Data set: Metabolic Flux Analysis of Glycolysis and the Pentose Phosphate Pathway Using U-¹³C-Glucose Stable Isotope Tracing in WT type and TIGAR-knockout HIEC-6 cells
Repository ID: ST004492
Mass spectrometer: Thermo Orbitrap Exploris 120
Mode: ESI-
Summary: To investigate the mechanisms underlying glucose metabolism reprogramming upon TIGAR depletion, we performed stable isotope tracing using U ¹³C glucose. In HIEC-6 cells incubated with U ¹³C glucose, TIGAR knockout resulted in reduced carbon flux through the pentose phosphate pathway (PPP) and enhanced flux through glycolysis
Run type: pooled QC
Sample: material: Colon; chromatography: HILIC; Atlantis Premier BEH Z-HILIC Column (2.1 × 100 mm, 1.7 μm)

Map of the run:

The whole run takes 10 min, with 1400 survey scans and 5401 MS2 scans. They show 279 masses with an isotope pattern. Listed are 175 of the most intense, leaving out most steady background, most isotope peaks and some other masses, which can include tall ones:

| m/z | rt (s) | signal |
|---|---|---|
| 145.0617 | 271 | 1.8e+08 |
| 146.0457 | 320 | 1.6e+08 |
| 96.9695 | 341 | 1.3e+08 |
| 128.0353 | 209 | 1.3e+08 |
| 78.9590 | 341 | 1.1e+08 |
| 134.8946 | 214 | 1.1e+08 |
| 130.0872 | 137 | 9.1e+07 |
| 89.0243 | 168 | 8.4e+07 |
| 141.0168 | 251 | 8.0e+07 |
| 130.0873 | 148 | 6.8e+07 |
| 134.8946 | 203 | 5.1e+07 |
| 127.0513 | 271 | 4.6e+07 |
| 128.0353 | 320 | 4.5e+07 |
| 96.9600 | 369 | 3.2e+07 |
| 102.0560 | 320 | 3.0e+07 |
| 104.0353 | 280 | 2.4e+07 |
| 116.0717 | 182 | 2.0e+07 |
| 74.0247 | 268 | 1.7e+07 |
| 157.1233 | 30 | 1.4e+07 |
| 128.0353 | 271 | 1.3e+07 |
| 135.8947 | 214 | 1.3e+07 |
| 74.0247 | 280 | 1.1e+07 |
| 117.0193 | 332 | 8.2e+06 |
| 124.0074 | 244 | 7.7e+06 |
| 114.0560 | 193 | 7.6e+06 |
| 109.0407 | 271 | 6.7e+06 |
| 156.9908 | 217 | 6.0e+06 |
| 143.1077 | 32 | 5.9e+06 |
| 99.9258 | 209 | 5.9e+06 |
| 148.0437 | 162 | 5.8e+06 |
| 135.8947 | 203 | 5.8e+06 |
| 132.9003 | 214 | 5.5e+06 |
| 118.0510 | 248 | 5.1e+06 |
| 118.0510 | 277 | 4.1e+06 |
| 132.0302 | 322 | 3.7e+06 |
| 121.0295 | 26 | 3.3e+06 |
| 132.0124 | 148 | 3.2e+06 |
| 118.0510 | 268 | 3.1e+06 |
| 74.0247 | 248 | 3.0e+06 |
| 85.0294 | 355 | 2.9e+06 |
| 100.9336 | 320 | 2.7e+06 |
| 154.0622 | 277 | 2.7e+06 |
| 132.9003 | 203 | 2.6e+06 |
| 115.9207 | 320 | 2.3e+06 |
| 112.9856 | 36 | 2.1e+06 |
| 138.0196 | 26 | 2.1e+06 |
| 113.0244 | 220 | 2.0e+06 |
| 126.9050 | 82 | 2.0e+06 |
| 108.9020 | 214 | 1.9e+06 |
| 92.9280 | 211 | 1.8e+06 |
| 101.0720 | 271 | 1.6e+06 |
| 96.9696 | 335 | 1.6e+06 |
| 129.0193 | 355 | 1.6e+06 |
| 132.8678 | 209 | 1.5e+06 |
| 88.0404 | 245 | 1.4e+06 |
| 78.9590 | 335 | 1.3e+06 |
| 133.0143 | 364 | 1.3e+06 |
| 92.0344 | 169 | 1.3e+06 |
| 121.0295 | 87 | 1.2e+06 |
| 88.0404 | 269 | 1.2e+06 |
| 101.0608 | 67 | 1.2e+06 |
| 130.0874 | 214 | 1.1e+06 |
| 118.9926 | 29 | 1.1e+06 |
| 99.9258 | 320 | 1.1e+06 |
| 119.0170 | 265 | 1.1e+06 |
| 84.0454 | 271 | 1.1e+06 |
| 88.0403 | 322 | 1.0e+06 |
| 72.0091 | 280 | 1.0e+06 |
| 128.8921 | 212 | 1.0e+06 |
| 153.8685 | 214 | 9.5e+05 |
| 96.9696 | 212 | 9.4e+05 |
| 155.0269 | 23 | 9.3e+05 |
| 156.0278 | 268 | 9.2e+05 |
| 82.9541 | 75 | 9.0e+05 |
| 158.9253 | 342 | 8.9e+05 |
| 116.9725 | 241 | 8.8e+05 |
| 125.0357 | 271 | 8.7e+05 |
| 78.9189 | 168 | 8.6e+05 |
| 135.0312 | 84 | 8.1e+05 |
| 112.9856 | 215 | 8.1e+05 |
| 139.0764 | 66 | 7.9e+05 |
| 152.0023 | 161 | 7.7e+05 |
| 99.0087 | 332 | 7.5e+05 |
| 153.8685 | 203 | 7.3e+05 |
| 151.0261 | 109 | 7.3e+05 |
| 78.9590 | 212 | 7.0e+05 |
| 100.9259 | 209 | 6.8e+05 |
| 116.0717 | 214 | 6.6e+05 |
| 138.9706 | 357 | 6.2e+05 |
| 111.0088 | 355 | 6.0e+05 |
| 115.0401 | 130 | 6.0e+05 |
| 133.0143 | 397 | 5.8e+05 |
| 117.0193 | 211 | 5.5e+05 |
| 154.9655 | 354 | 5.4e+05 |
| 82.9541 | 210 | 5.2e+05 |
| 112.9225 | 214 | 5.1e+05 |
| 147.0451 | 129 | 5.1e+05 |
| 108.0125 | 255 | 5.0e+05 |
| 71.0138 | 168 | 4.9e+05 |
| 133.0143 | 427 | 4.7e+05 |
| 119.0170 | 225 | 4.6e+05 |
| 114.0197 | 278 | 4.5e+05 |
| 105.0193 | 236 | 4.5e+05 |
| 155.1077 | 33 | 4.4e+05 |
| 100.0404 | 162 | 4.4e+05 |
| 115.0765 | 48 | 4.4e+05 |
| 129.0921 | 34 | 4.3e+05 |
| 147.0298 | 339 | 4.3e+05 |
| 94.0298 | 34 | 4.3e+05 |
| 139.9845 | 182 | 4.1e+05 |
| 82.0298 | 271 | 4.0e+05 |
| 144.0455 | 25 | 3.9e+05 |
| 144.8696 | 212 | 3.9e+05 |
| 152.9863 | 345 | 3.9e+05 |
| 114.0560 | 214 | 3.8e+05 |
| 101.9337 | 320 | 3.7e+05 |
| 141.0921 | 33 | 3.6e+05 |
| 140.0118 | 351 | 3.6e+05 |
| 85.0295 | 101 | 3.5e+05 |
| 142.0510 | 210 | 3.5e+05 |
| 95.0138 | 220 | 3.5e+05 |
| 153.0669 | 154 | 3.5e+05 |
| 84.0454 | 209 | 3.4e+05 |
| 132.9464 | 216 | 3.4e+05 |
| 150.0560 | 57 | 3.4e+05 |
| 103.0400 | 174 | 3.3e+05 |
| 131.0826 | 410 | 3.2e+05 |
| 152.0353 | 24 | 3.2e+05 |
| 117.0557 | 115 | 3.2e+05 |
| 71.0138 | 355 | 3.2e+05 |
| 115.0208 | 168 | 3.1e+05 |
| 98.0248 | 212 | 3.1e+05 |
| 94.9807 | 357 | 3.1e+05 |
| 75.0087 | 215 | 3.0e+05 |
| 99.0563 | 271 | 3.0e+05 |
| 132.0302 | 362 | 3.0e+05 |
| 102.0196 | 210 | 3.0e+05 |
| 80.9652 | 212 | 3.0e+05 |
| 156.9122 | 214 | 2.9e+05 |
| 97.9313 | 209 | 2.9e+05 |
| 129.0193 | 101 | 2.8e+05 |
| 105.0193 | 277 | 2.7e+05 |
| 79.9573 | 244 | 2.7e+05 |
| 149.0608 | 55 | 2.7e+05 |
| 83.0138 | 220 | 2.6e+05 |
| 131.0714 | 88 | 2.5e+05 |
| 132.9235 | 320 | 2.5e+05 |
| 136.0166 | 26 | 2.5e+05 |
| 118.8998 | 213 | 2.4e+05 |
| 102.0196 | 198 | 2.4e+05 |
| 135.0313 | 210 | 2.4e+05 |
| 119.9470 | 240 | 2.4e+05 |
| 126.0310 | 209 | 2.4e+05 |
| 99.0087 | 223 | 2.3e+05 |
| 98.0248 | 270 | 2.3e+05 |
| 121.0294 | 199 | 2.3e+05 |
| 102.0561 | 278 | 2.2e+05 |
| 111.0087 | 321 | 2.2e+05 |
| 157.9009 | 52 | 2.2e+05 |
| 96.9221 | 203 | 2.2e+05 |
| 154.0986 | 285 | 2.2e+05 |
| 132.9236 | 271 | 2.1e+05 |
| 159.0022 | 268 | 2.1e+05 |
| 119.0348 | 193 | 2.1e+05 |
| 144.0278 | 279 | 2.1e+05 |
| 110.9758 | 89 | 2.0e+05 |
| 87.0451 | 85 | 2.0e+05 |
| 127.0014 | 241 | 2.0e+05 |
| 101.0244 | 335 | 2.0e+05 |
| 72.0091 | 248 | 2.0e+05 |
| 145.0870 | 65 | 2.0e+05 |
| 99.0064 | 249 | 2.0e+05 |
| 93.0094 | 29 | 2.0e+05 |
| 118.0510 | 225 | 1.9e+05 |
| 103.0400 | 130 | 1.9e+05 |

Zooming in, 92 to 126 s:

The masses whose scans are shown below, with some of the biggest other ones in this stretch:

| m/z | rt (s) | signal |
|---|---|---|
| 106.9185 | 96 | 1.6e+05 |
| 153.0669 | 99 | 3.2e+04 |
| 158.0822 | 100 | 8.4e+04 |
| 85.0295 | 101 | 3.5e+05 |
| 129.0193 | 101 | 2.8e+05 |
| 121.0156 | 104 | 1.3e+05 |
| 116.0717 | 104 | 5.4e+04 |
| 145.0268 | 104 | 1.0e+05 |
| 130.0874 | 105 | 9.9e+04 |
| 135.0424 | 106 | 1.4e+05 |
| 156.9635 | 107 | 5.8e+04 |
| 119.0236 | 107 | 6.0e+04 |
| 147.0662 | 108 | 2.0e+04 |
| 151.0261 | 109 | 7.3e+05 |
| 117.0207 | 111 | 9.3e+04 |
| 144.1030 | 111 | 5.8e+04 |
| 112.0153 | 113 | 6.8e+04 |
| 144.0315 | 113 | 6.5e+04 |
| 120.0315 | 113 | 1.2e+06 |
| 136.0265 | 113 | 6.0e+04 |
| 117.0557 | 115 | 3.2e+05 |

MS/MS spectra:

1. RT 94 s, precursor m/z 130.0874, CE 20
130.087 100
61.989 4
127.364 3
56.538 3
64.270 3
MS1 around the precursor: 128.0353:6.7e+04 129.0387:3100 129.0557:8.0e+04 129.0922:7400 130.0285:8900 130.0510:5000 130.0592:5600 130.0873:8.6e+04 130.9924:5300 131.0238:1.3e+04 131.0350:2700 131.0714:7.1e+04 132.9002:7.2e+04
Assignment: Ion formula C6H12NO2-; adduct and structure open. This scan alone may not settle the call.

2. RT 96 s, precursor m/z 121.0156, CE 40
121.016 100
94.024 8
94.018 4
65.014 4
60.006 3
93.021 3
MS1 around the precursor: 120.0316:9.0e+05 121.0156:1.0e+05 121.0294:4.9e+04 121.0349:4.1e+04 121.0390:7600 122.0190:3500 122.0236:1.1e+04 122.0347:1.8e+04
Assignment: Best ion formula, uncertain: C4HN4O-. The spectrum may be mixed.

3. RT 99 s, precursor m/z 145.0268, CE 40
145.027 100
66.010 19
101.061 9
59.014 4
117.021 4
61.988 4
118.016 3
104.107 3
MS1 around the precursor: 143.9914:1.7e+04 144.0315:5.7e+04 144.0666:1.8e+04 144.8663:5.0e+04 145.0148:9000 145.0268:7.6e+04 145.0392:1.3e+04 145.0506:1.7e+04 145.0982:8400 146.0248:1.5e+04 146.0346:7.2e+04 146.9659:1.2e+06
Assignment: Best ion formula, uncertain: C5HN6-. This scan alone may not settle the call. The spectrum may be mixed.

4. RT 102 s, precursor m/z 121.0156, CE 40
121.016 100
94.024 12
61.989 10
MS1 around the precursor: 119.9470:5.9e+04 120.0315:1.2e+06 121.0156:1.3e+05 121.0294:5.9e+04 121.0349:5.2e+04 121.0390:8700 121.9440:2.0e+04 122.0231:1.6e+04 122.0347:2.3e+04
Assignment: Best ion formula, uncertain: C4HN4O-. This scan alone may not settle the call.

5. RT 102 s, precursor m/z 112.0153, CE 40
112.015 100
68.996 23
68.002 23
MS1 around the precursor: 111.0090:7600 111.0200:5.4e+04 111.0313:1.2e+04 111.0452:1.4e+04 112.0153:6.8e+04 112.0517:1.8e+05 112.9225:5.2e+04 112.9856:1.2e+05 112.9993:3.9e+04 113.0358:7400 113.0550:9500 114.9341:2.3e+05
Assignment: Best ion formula, uncertain: C3H2N3O2-. The spectrum may be mixed.

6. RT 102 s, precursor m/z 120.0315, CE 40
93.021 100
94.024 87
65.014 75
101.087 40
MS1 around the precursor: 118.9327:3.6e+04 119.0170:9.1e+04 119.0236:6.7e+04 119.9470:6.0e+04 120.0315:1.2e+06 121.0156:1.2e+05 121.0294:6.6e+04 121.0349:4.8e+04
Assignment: Ion C4H2N5-, likely [M-H]- of C4H3N5; structure open.
Peak assignments:
  65.014 C3HN2- loss of CHN3

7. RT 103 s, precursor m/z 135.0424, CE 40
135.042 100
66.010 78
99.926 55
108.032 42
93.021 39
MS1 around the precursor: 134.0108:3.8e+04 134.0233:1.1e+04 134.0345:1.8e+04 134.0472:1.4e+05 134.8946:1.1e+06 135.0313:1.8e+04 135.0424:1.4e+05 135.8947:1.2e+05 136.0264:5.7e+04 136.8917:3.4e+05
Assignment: Ion C4H3N6-, likely [M-H]- of C4H4N6; structure open.
Chance of each structure for C4H4N6 [M-H]-:
  [1,2,4]triazolo[1,5-a][1,3,5]triazin-7-amine, Nc1ncnc2ncnn12: 5%
  4,6-diamino-1,3,5-triazine-2-carbonitrile, N#Cc1nc(N)nc(N)n1: 5%
  N=c1nc2nc[nH]nc-2[nH]1 (in silico): 3%
  something else: 87%

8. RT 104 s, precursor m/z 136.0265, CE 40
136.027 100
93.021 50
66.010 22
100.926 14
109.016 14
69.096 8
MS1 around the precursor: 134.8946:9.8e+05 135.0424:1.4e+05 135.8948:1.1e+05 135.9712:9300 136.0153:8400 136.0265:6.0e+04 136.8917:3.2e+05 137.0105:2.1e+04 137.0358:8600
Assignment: Ion C4H2N5O-, likely [M-H]- of C4H3N5O; structure open.

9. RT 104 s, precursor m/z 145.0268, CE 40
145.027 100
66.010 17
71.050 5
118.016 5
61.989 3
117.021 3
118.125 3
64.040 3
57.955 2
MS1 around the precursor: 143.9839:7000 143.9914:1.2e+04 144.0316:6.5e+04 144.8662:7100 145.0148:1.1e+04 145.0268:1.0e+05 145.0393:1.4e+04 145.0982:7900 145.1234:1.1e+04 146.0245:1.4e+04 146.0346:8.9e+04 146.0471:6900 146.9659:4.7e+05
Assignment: Ion formula C5HN6-; adduct and structure open.

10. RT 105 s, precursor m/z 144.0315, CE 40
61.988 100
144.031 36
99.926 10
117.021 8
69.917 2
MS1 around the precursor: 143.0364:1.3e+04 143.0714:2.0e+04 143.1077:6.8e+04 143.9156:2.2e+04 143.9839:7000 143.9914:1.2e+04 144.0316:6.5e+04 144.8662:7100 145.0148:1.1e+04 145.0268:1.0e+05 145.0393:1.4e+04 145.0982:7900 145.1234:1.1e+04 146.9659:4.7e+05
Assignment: Best ion formula, uncertain: C6H2N5-. Some main peaks are unassigned, so the spectrum may be mixed. The spectrum may be mixed.

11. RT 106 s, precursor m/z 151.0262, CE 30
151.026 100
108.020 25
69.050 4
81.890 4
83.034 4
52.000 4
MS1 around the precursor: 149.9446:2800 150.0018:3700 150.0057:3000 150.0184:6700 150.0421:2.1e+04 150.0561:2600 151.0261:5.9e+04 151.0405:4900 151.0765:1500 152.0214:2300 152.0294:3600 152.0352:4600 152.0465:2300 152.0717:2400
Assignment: Ion C5H3N4O2-, likely [M-H]- of C5H4N4O2; structure open.
Chance of each structure for C5H4N4O2 [M-H]-:
  Oxypurinol, O=c1nc2[nH][nH]cc-2c(=O)[nH]1: 48%
  something else: 52%
Peak assignments:
  151.026 C5H3N4O2- (precursor)
  108.020 C4H2N3O- loss of HNCO

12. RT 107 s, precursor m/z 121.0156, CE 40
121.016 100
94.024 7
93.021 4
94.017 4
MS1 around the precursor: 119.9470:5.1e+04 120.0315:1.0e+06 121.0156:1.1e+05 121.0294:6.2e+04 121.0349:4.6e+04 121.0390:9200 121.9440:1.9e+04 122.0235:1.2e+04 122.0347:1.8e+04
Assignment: Best ion formula, uncertain: C4HN4O-. The spectrum may be mixed.

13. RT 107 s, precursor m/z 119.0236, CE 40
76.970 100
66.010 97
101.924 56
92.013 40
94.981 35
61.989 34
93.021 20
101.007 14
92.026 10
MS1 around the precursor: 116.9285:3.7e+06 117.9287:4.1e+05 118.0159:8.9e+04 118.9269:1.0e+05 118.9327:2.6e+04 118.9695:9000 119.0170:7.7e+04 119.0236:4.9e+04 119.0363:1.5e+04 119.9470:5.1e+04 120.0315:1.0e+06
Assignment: Neutral losses: HCN to 92.013. The spectrum may be mixed.

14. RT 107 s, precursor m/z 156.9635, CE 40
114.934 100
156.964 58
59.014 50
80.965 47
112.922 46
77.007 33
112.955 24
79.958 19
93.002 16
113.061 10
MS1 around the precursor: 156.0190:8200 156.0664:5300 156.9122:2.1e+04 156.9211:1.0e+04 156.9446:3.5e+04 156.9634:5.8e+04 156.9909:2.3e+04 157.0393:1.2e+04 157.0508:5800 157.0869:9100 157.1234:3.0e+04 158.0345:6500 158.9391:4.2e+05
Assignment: Likely inorganic or metal-containing ion. The spectrum may be mixed.

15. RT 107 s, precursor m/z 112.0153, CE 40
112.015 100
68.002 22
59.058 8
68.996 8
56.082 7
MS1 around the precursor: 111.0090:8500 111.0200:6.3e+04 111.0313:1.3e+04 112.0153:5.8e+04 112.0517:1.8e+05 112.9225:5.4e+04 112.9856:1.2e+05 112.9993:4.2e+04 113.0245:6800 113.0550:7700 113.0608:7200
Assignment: Best ion formula, uncertain: C3H2N3O2-. The spectrum may be mixed.

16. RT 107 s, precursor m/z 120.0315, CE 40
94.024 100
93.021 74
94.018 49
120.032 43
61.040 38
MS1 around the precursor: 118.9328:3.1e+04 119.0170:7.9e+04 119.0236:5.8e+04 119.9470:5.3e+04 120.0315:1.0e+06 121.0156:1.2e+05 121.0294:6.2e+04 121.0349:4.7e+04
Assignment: Ion C4H2N5-, likely [M-H]- of C4H3N5; structure open. Some main peaks are unassigned, so the spectrum may be mixed.

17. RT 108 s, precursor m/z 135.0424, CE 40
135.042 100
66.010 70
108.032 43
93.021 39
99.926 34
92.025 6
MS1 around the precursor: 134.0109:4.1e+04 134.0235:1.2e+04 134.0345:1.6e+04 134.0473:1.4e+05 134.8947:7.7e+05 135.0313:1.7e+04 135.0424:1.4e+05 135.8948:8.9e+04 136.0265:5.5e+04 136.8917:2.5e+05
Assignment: Ion C4H3N6-, likely [M-H]- of C4H4N6; structure open.
Chance of each structure for C4H4N6 [M-H]-:
  [1,2,4]triazolo[1,5-a][1,3,5]triazin-7-amine, Nc1ncnc2ncnn12: 5%
  4,6-diamino-1,3,5-triazine-2-carbonitrile, N#Cc1nc(N)nc(N)n1: 5%
  N=c1nc2nc[nH]nc-2[nH]1 (in silico): 3%
  something else: 87%

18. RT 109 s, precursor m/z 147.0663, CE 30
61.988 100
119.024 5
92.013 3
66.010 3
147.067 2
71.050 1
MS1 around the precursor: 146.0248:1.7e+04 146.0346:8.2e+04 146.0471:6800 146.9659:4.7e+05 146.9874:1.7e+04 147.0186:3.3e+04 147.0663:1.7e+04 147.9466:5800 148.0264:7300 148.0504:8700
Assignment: Best ion formula, uncertain: C6H11O4-. Another ion of the same compound would help confirm this. Some main peaks are unassigned, so the spectrum may be mixed. The spectrum may be mixed.

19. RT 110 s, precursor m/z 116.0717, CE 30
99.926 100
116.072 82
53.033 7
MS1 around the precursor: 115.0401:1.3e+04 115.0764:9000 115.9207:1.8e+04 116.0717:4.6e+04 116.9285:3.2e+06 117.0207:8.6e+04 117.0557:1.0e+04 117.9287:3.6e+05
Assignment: Ion formula C5H10NO2-; adduct and structure open. This scan alone may not settle the call.

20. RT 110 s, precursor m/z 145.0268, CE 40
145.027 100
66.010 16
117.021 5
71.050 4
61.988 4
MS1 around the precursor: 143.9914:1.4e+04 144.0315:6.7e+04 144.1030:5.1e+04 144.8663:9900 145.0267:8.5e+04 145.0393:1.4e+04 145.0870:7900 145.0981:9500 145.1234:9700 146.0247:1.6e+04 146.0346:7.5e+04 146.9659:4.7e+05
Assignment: Ion formula C5HN6-; adduct and structure open. This scan alone may not settle the call.

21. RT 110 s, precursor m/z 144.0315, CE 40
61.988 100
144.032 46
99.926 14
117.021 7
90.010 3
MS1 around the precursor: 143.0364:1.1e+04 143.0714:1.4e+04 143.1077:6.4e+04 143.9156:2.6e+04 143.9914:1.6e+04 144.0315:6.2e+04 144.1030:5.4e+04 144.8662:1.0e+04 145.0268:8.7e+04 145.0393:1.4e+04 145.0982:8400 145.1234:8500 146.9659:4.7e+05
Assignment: Best ion formula, uncertain: C6H2N5-. Some main peaks are unassigned, so the spectrum may be mixed. The spectrum may be mixed.

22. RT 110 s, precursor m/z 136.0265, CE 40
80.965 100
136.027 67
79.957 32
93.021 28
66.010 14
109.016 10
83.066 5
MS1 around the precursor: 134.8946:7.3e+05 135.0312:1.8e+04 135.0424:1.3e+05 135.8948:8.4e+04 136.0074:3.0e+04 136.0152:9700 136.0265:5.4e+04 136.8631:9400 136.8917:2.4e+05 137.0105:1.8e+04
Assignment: Ion formula C4H2N5O-; adduct and structure open. This scan alone may not settle the call. The spectrum may be mixed.

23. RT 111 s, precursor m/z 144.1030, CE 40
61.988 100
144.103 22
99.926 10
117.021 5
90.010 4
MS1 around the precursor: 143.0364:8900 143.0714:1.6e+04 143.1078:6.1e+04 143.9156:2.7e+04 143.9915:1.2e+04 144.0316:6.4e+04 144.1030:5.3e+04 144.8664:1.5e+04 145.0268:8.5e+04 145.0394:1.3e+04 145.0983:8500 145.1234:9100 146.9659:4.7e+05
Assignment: Best ion formula, uncertain: C7H14NO2-. Some main peaks are unassigned, so the spectrum may be mixed. The spectrum may be mixed.

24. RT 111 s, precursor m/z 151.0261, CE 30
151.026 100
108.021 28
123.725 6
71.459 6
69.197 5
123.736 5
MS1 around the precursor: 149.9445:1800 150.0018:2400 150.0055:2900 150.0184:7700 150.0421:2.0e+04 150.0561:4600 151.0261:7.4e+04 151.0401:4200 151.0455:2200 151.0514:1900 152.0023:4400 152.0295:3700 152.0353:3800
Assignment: Ion C5H3N4O2-, likely [M-H]- of C5H4N4O2; structure open. This scan alone may not settle the call.
Chance of each structure for C5H4N4O2 [M-H]-:
  Oxypurinol, O=c1nc2[nH][nH]cc-2c(=O)[nH]1: 43%
  something else: 57%
Peak assignments:
  151.026 C5H3N4O2- (precursor)
  108.021 C4H2N3O- loss of HNCO

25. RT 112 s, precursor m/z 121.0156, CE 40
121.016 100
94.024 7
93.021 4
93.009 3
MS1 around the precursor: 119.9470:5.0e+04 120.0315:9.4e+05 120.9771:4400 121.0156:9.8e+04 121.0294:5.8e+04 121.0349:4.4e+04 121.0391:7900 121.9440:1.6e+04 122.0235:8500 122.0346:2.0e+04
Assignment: Best ion formula, uncertain: C4HN4O-. The spectrum may be mixed.

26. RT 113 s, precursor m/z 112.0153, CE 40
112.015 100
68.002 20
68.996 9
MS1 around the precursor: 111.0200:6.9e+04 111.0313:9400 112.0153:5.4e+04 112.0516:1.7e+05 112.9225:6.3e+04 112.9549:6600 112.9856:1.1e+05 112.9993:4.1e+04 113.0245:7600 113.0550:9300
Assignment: Ion C3H2N3O2-, likely [M-H]- of C3H3N3O2; structure open. The spectrum may be mixed.
Peak assignments:
  112.015 C3H2N3O2- (precursor)
  68.002 C2N2O-•

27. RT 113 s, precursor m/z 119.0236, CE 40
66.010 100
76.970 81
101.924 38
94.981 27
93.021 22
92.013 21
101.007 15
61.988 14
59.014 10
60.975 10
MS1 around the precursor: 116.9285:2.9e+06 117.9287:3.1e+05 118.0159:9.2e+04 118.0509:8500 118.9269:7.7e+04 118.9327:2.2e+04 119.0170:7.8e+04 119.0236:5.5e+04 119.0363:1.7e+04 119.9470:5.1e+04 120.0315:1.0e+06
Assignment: By mass alone: 59.014 C2H3O2-. The spectrum may be mixed.

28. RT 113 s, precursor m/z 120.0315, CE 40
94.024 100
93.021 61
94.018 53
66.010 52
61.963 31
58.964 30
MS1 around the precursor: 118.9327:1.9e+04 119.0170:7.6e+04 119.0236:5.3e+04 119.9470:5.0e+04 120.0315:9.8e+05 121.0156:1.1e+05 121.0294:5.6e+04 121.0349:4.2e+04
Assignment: Ion C4H2N5-, likely [M-H]- of C4H3N5; structure open. Some main peaks are unassigned, so the spectrum may be mixed.

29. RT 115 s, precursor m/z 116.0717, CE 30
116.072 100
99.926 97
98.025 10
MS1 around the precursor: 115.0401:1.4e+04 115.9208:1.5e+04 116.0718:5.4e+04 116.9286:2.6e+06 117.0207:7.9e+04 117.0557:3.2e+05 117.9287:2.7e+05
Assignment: Ion C5H10NO2-, likely [M-H]- of C5H11NO2; structure open.

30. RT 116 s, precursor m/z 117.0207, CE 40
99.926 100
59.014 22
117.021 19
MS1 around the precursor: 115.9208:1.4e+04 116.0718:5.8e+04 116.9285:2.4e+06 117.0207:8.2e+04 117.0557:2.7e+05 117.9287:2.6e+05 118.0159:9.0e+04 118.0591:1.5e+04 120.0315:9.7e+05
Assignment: Best ion formula, uncertain: C5HN4-. Possibly formed in the source. The spectrum may be mixed.

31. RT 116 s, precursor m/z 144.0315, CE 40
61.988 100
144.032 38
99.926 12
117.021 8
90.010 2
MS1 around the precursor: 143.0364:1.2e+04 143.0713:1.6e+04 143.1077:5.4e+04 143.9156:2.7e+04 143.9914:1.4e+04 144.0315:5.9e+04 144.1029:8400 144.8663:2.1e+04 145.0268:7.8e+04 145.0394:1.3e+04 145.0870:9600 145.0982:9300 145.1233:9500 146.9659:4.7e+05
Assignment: Best ion formula, uncertain: C6H2N5-. Some main peaks are unassigned, so the spectrum may be mixed. The spectrum may be mixed.

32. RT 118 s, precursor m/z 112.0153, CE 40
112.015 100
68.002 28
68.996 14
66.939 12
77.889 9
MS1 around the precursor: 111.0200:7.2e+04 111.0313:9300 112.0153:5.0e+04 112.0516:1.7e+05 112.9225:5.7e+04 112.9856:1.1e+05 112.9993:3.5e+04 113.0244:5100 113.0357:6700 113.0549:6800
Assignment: Ion C3H2N3O2-, likely [M-H]- of C3H3N3O2; structure open. The spectrum may be mixed.

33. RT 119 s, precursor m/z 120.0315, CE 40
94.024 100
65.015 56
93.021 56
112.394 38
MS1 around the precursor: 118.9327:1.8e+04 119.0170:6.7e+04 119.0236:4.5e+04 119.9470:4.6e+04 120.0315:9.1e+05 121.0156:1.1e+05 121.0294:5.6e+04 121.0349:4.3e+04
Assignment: Ion C4H2N5-, likely [M-H]- of C4H3N5; structure open. Some main peaks are unassigned, so the spectrum may be mixed.

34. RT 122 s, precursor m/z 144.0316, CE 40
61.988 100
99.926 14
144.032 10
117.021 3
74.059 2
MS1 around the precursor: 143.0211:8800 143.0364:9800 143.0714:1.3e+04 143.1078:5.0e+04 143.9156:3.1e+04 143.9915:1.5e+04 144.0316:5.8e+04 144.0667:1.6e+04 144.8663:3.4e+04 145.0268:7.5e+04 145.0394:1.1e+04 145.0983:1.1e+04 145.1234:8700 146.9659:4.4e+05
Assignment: Best ion formula, uncertain: C6H2N5-. Some main peaks are unassigned, so the spectrum may be mixed. The spectrum may be mixed.

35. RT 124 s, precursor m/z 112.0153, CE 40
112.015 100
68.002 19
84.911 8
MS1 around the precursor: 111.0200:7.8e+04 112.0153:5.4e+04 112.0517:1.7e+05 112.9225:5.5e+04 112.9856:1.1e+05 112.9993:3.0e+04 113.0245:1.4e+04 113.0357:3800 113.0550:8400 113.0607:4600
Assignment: Ion C3H2N3O2-, likely [M-H]- of C3H3N3O2; structure open. This scan alone may not settle the call. The spectrum may be mixed.
Chance of each structure for C3H3N3O2 [M-H]-:
  Nitroimidazole, O=[N+]([O-])c1ncc[nH]1: 28%
  something else: 72%
Peak assignments:
  112.015 C3H2N3O2- (precursor)
  68.002 C2N2O-•

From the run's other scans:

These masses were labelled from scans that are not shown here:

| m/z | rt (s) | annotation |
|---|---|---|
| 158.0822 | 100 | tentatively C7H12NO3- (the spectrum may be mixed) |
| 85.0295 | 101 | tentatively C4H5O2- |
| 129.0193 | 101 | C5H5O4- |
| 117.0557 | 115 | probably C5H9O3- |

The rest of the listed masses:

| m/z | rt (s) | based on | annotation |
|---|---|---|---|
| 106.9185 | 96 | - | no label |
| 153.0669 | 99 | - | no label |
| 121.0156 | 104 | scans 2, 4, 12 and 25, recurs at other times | tentatively C4HN4O- (the spectrum may be mixed) (perhaps background, or a peak's tail) |
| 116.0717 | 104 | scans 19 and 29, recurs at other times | probably C5H11NO2 [M-H]- (perhaps background, or a peak's tail) |
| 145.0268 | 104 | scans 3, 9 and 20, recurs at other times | tentatively C5HN6- (the spectrum may be mixed) (perhaps background, or a peak's tail) |
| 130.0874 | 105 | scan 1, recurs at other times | probably C6H12NO2- (perhaps background, or a peak's tail) |
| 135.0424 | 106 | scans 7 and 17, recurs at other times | probably C4H4N6 [M-H]- (perhaps background, or a peak's tail) |
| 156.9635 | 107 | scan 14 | probably an inorganic or metal-containing ion |
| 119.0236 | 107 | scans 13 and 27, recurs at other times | no label (perhaps background, or a peak's tail) |
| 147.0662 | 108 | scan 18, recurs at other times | tentatively C6H11O4- (the spectrum may be mixed) (perhaps background, or a peak's tail) |
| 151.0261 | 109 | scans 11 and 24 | probably C5H4N4O2 [M-H]- |
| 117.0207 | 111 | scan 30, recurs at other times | tentatively C5HN4- (the spectrum may be mixed) (perhaps background, or a peak's tail) |
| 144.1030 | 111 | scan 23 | tentatively C7H14NO2- (the spectrum may be mixed) |
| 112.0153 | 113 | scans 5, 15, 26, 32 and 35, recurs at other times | probably C3H3N3O2 [M-H]- (the spectrum may be mixed) (perhaps background, or a peak's tail) |
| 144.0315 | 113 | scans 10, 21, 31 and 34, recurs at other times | tentatively C6H2N5- (the spectrum may be mixed) (perhaps background, or a peak's tail) |
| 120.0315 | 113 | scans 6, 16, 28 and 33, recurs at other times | probably C4H3N5 [M-H]- (perhaps background, or a peak's tail) |
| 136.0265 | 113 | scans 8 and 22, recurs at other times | probably C4H3N5O [M-H]- (perhaps background, or a peak's tail) |